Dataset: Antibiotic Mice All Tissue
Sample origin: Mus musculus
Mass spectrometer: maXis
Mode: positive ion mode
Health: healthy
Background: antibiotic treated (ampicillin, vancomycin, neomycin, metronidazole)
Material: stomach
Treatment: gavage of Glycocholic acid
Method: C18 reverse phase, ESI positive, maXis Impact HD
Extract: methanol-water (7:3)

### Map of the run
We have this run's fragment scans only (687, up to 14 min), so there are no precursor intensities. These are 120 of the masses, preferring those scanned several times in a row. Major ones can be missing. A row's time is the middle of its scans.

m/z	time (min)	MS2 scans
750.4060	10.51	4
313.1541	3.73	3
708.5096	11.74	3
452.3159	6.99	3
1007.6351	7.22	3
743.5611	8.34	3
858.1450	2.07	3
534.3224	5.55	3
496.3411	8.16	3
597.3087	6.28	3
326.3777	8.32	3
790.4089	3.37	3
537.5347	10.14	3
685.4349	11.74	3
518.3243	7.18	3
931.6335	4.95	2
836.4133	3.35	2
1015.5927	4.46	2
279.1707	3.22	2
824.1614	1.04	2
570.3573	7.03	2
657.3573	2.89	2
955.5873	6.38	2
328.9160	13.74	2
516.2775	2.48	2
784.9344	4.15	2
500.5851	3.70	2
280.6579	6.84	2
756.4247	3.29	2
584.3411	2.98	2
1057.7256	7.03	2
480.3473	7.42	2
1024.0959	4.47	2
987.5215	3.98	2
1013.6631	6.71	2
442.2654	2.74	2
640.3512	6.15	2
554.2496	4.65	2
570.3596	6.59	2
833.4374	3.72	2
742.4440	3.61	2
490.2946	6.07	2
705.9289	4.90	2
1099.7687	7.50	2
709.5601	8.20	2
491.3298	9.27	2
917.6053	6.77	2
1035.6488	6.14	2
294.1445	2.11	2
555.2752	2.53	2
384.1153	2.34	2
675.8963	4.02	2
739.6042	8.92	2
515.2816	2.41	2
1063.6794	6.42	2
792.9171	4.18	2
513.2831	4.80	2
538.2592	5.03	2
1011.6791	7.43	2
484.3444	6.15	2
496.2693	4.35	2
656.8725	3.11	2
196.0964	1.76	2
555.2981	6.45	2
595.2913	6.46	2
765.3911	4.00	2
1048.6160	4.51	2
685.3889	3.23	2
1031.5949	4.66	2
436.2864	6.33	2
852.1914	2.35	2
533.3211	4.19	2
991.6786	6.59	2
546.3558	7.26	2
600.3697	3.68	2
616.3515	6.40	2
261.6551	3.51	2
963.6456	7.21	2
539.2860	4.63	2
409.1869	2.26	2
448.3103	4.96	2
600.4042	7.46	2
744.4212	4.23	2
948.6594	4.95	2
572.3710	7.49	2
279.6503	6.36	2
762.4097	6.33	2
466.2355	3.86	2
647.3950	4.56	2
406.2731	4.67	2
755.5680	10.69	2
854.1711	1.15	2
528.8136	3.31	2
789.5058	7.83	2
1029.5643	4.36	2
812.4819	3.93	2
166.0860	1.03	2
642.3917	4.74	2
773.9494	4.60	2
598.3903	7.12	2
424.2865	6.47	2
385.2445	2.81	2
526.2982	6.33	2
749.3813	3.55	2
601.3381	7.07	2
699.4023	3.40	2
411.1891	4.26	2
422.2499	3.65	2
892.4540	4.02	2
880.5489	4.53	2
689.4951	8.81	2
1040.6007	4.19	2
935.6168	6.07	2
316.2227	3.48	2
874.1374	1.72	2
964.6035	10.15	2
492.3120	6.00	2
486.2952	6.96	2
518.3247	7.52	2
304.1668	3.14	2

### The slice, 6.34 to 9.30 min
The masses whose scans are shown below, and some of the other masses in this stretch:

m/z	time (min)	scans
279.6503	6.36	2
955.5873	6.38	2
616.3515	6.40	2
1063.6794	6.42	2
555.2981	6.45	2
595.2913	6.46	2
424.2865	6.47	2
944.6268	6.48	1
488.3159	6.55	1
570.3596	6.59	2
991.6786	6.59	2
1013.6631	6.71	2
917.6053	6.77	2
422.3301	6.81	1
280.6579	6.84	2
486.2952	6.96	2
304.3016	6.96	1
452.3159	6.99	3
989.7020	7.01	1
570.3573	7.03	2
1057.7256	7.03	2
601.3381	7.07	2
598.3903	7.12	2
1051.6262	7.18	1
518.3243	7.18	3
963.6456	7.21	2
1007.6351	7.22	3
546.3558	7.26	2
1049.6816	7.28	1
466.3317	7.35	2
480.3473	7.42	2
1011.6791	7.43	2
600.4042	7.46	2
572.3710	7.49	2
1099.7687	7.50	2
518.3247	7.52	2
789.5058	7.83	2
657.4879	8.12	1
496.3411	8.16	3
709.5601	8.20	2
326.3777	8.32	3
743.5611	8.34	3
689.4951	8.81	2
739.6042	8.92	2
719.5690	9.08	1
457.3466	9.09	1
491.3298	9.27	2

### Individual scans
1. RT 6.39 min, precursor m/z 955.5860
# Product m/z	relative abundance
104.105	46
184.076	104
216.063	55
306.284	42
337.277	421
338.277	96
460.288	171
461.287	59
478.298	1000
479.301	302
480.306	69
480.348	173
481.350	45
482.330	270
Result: Best ion formula, uncertain: C46H89N2O14P2+. Confidence 0.77. Class: Glycerophospholipids.
Peaks: 184.076: C12H10NO+

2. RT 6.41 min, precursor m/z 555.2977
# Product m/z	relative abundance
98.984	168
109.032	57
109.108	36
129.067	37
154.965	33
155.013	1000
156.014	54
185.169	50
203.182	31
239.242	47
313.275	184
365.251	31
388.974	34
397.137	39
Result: Likely the lipid LPI 16:0 (C25H49O12P, [M+H-H2O]+). Confidence 0.71.
Peaks: 313.275: C19H37O3+ | 98.984: H4O4P+

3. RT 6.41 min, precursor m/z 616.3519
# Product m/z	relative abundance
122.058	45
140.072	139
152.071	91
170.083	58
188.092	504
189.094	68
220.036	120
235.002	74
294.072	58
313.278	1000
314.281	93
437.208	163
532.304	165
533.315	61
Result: Likely formula C27H54NO12P ([M+H]+, ion C27H55NO12P+). Confidence 0.86. Class: Glycerophospholipids.
Chance of each structure for C27H54NO12P [M+H]+: CCCCCCCCCCCCCCCC(=O)OCC(O)COP(=O)(O)OCCNCC1(O)OCC(O)C(O)C1O (41%) | CCCCCCCCCCCCCCCC(=O)OC(CO)COP(=O)(O)OCCNCC1(O)OCC(O)C(O)C1O (13%) | none of these (46%)
Peaks: 533.315: C23H50O11P+ (loss of C4H5NO) | 532.304: C26H47NO8P+ | 294.072: C10H17NO7P+ | 220.036: C7H11NO5P+ | 188.092: C8H14NO4+ | 152.071: C8H10NO2+ | 140.072: C7H10NO2+

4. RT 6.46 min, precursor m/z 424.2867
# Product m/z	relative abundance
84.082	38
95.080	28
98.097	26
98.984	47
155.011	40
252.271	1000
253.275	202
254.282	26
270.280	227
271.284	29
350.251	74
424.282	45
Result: Likely the lipid LPE O-15:1 (C20H42NO6P, [M+H]+). A better scan would help confirm this. Confidence 0.83.
Peaks: 424.282: precursor | 270.280: C17H36NO+ | 252.271: C17H34N+ | 98.984: H4O4P+

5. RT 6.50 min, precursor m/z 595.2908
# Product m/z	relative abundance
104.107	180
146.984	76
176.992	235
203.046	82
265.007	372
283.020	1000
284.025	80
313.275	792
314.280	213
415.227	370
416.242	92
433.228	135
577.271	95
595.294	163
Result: Likely the lipid LPI 16:0 (C25H49O12P, [M+Na]+). Confidence 0.80.
Peaks: 577.271: C25H47NaO11P+ (loss of H2O) | 313.275: C19H37O3+ | 176.992: C3H7NaO5P+ | 146.984: C4H4O4P+

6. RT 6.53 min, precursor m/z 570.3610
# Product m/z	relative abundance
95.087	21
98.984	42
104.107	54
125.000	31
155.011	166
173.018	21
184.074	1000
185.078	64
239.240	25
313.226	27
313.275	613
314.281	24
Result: Likely formula C30H52NO7P ([M+H]+, ion C30H53NO7P+). Confidence 0.93. Class: Glycerophospholipids.
Peaks: 313.275: C19H37O3+ | 104.107: C5H14NO+ | 98.984: H4O4P+

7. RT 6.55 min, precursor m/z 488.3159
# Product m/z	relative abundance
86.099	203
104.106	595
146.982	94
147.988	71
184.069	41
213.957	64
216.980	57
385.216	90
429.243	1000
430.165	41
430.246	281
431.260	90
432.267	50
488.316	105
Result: Composition C25H47NO6P+; not identified further. This ion alone may not settle the call. Confidence 0.93.
Peaks: 488.316: precursor | 429.243: C22H38O6P+ (loss of C3H9N) | 385.216: C20H34O5P+ | 104.106: C5H14NO+

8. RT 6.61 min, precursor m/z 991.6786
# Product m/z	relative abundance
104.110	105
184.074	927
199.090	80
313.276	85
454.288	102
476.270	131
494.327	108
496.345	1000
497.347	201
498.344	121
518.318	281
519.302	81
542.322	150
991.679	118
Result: Composition C48H101N2O14P2+; not identified further. A better scan would help confirm this. Confidence 0.94.

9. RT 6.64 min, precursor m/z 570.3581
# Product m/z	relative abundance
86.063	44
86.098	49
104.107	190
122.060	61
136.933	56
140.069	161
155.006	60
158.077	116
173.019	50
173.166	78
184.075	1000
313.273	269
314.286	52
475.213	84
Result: A weak lead: LPC 22:5, C30H52NO7P, [M+H]+. Confidence 0.52.
Peaks: 314.286: C22H36N+ | 313.273: C19H37O3+ | 173.019: C3H10O6P+ | 122.060: C7H8NO+ | 104.107: C5H14NO+ | 86.098: C5H12N+

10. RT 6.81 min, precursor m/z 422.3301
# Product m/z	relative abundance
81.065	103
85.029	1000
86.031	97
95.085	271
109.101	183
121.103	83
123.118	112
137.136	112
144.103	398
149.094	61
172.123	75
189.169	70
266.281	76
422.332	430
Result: Composition C25H44NO4+; not identified further. Confidence 1.00. Class: Fatty Acyls.
Peaks: 266.281: C18H36N+ | 144.103: C7H14NO2+ | 123.118: C9H15+ | 121.103: C9H13+ | 109.101: C8H13+ | 95.085: C7H11+ | 85.029: C4H5O2+

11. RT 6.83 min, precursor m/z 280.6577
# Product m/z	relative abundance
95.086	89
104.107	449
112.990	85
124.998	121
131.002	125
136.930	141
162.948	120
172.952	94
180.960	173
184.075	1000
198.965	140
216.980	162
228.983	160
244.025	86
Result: Reads as inorganic or metal-containing ion. A better scan would help confirm this. Confidence 0.72.

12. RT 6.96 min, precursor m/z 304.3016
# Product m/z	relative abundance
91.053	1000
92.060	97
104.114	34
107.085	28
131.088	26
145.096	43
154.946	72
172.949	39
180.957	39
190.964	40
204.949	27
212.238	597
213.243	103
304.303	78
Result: Benzododecinium, CCCCCCCCCCCC[N+](C)(C)Cc1ccccc1 or a close isomer (C21H38N, [M]+). Confidence 0.94. Class: Benzene and substituted derivatives.
Peaks: 304.303: precursor | 212.238: C14H30N+ (loss of C7H8) | 91.053: C7H7+

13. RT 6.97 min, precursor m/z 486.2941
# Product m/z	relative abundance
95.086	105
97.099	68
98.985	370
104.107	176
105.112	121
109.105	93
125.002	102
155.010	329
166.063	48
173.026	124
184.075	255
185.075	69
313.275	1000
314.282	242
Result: Likely formula C23H46NO6P ([M+Na]+, ion C23H46NNaO6P+). A better scan would help confirm this. Confidence 0.75.
Peaks: 313.275: C19H37O3+ | 104.107: C5H14NO+ | 97.099: C7H13+ | 95.086: C7H11+

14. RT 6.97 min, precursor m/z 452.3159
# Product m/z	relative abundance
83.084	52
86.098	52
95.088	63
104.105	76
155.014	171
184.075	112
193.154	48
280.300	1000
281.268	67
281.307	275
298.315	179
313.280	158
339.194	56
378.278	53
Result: Likely the lipid LPE O-17:1 (C22H46NO6P, [M+H]+). Confidence 0.84.
Peaks: 378.278: C19H41NO4P+ (loss of C3H6O2) | 339.194: C15H32O6P+ | 280.300: C19H38N+ | 86.098: C5H12N+ | 83.084: C6H11+

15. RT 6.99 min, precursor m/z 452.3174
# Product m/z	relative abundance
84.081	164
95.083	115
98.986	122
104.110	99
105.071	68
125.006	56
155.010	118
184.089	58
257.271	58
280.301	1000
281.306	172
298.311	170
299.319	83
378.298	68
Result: Likely formula C22H46NO6P ([M+H]+, ion C22H47NO6P+). A better scan would help confirm this. Confidence 0.79.
Peaks: 298.311: C19H40NO+ | 280.301: C19H38N+ | 155.010: C3H8O5P+ | 105.071: C8H9+ | 84.081: C5H10N+

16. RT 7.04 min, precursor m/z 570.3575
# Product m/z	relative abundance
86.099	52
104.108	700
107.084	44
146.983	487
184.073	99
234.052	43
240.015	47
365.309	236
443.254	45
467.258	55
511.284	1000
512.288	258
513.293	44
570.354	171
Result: A weak lead: LPC 20:2, C28H54NO7P, [M+Na]+. Confidence 0.51.
Peaks: 570.354: precursor | 511.284: C25H45NaO7P+ (loss of C3H9N) | 467.258: C23H41NaO6P+ | 104.108: C5H14NO+

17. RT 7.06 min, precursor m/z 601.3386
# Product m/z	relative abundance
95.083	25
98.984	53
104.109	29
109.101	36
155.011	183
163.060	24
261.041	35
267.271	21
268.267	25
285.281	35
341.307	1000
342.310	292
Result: Likely the lipid LPI 18:0 (C27H53O12P, [M+H]+). Confidence 0.77.
Peaks: 341.307: C21H41O3+ | 98.984: H4O4P+

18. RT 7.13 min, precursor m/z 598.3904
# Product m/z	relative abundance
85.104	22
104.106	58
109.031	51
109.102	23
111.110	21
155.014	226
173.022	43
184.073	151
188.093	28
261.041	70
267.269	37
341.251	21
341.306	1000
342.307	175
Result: A weak lead: LPC 24:5, C32H56NO7P, [M+H]+. A better scan would help confirm this. Confidence 0.55.
Peaks: 341.306: C21H41O3+ | 184.073: C5H15NO4P+ | 104.106: C5H14NO+

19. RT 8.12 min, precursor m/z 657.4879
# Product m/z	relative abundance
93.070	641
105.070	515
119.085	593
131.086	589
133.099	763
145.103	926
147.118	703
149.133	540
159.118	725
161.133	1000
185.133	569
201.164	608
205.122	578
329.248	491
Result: Composition C44H65O4+; not identified further. Confidence 0.95. Class: Fatty Acyls.
Peaks: 329.248: C22H33O2+ | 205.122: C13H17O2+ | 201.164: C15H21+ | 185.133: C14H17+ | 161.133: C12H17+ | 159.118: C12H15+ | 149.133: C11H17+ | 147.118: C11H15+ | 145.103: C11H13+ | 133.099: C10H13+ | 131.086: C10H11+ | 119.085: C9H11+ | 105.070: C8H9+ | 93.070: C7H9+

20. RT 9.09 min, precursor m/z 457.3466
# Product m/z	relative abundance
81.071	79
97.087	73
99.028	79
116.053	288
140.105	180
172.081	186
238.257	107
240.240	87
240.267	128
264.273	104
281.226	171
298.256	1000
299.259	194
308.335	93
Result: Likely formula C25H48N2O3S ([M+H]+, ion C25H49N2O3S+). Confidence 0.92. Class: Carboxylic acids and derivatives.
Peaks: 298.256: C18H36NS+ | 240.267: C16H34N+ | 172.081: C8H14NOS+ | 140.105: C8H14NO+ | 116.053: C5H10NS+ | 81.071: C6H9+

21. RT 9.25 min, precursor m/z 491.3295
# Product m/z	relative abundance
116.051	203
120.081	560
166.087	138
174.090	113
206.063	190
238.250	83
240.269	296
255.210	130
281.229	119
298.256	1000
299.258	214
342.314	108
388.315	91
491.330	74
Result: Likely formula C28H46N2O3S ([M+H]+, ion C28H47N2O3S+). Confidence 0.96. Class: Carboxylic acids and derivatives.
Chance of each structure for C28H46N2O3S [M+H]+: CCCCCCCCCCCCCCCC1NC(C(=O)NC(Cc2ccccc2)C(=O)O)CS1 (in silico) (19%) | none of these (81%)
Peaks: 491.330: precursor | 342.314: C24H40N+ | 255.210: C19H27+ | 240.269: C16H34N+ | 238.250: C16H32N+ | 174.090: C11H12NO+ | 166.087: C9H12NO2+ | 120.081: C8H10N+

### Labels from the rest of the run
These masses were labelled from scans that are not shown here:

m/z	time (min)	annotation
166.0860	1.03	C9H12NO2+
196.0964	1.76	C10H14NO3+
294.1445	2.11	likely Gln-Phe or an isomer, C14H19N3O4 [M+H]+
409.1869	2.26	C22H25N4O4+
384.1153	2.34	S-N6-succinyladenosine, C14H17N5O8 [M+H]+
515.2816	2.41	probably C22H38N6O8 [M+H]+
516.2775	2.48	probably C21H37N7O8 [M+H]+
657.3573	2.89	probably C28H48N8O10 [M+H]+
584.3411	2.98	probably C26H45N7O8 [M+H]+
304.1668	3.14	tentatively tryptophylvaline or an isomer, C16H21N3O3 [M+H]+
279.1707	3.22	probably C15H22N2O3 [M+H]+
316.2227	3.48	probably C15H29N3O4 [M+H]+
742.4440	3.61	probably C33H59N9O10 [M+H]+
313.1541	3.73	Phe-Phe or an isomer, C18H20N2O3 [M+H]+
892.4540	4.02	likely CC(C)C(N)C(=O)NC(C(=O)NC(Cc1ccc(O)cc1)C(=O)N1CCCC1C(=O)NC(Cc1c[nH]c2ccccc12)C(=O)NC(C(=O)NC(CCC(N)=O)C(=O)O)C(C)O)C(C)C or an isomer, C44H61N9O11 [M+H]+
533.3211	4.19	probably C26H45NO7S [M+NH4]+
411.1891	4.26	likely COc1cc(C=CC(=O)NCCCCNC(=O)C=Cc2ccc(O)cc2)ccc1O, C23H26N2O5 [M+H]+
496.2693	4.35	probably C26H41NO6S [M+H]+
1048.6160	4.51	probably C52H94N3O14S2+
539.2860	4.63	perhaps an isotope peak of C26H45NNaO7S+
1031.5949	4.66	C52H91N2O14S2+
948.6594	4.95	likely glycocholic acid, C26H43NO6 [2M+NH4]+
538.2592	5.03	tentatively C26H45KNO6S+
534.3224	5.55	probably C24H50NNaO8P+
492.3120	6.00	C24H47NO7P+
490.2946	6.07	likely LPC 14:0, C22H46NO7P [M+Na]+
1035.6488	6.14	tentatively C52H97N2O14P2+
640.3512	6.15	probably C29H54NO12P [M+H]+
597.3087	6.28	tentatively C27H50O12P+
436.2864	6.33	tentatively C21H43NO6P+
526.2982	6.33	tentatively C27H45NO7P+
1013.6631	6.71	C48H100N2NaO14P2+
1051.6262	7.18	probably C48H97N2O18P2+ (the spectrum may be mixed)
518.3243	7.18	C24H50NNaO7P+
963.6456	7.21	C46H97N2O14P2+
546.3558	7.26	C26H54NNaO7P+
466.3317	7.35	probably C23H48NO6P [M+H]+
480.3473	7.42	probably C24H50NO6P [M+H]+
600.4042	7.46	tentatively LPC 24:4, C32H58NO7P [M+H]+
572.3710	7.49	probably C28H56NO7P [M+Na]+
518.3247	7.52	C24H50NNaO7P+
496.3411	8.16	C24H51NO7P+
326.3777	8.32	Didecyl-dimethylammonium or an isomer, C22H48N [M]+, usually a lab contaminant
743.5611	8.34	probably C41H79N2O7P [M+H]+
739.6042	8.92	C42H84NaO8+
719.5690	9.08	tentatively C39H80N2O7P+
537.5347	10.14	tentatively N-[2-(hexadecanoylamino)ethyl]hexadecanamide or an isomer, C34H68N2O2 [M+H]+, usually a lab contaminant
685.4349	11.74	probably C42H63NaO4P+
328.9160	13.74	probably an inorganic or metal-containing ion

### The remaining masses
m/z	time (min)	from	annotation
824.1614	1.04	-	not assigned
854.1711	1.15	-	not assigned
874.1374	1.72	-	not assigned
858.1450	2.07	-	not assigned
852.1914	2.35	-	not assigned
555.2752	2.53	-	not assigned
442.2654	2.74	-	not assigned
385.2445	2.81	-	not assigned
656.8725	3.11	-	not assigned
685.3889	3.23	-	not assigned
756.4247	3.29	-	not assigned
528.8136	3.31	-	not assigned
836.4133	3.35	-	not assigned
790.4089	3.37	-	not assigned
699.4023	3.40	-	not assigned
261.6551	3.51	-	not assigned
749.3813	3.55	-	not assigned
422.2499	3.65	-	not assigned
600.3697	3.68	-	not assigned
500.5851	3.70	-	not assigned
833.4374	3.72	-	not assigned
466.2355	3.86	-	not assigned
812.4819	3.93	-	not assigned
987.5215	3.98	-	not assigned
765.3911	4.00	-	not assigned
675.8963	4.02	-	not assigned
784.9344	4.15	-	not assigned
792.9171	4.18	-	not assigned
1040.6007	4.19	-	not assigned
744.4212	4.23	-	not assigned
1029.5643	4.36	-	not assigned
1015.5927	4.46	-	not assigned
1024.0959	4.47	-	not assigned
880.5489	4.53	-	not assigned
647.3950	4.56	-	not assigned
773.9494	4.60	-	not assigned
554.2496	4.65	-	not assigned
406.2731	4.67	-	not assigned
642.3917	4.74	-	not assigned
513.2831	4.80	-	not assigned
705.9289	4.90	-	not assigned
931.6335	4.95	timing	probably [2M+H]+ of the molecule that gives 948.6594 (likely glycocholic acid)
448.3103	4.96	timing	probably [M+H-H2O]+ of the molecule that gives 948.6594 (likely glycocholic acid)
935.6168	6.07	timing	probably [2M+H]+ of the molecule that gives 490.2946 (likely LPC 14:0)
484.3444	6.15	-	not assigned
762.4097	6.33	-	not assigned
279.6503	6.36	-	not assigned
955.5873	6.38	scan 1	tentatively C46H89N2O14P2+
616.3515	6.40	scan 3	probably C27H54NO12P [M+H]+
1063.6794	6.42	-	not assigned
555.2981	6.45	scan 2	likely LPI 16:0, C25H49O12P [M+H-H2O]+
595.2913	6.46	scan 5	likely LPI 16:0, C25H49O12P [M+Na]+
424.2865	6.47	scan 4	likely LPE O-15:1, C20H42NO6P [M+H]+
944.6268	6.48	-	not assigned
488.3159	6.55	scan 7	probably C25H47NO6P+
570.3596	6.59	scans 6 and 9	tentatively LPC 22:5, C30H52NO7P [M+H]+
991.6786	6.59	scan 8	probably C48H101N2O14P2+
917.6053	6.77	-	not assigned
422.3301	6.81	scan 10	C25H44NO4+
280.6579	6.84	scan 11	probably an inorganic or metal-containing ion
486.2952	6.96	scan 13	probably C23H46NO6P [M+Na]+
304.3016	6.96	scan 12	Benzododecinium or an isomer, C21H38N [M]+, usually a lab contaminant
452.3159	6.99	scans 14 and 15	likely LPE O-17:1, C22H46NO6P [M+H]+
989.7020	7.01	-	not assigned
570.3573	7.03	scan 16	tentatively LPC 20:2, C28H54NO7P [M+Na]+
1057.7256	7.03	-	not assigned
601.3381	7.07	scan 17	likely LPI 18:0, C27H53O12P [M+H]+
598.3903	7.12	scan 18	tentatively LPC 24:5, C32H56NO7P [M+H]+
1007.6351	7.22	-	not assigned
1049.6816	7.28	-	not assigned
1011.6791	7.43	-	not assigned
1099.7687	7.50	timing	probably [2M+H]+ of the molecule that gives 572.3710 (C28H56NO7P)
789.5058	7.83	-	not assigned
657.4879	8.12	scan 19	C44H65O4+
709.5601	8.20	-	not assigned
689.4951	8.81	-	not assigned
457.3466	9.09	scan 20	probably C25H48N2O3S [M+H]+
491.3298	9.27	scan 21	probably C28H46N2O3S [M+H]+
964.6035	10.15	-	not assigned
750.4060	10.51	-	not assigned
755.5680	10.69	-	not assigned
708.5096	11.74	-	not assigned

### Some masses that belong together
- At 4.95 min, 3 masses probably come from one molecule, likely glycocholic acid (C26H43NO6): 948.6594 [2M+NH4]+, 448.3103 [M+H-H2O]+ and 931.6335 [2M+H]+.
- At 6.07 min, 2 masses probably come from one molecule, likely LPC 14:0 (C22H46NO7P): 490.2946 [M+Na]+ and 935.6168 [2M+H]+.
- At 7.49 min, 2 masses probably come from one molecule, C28H56NO7P: 572.3710 [M+Na]+ and 1099.7687 [2M+H]+.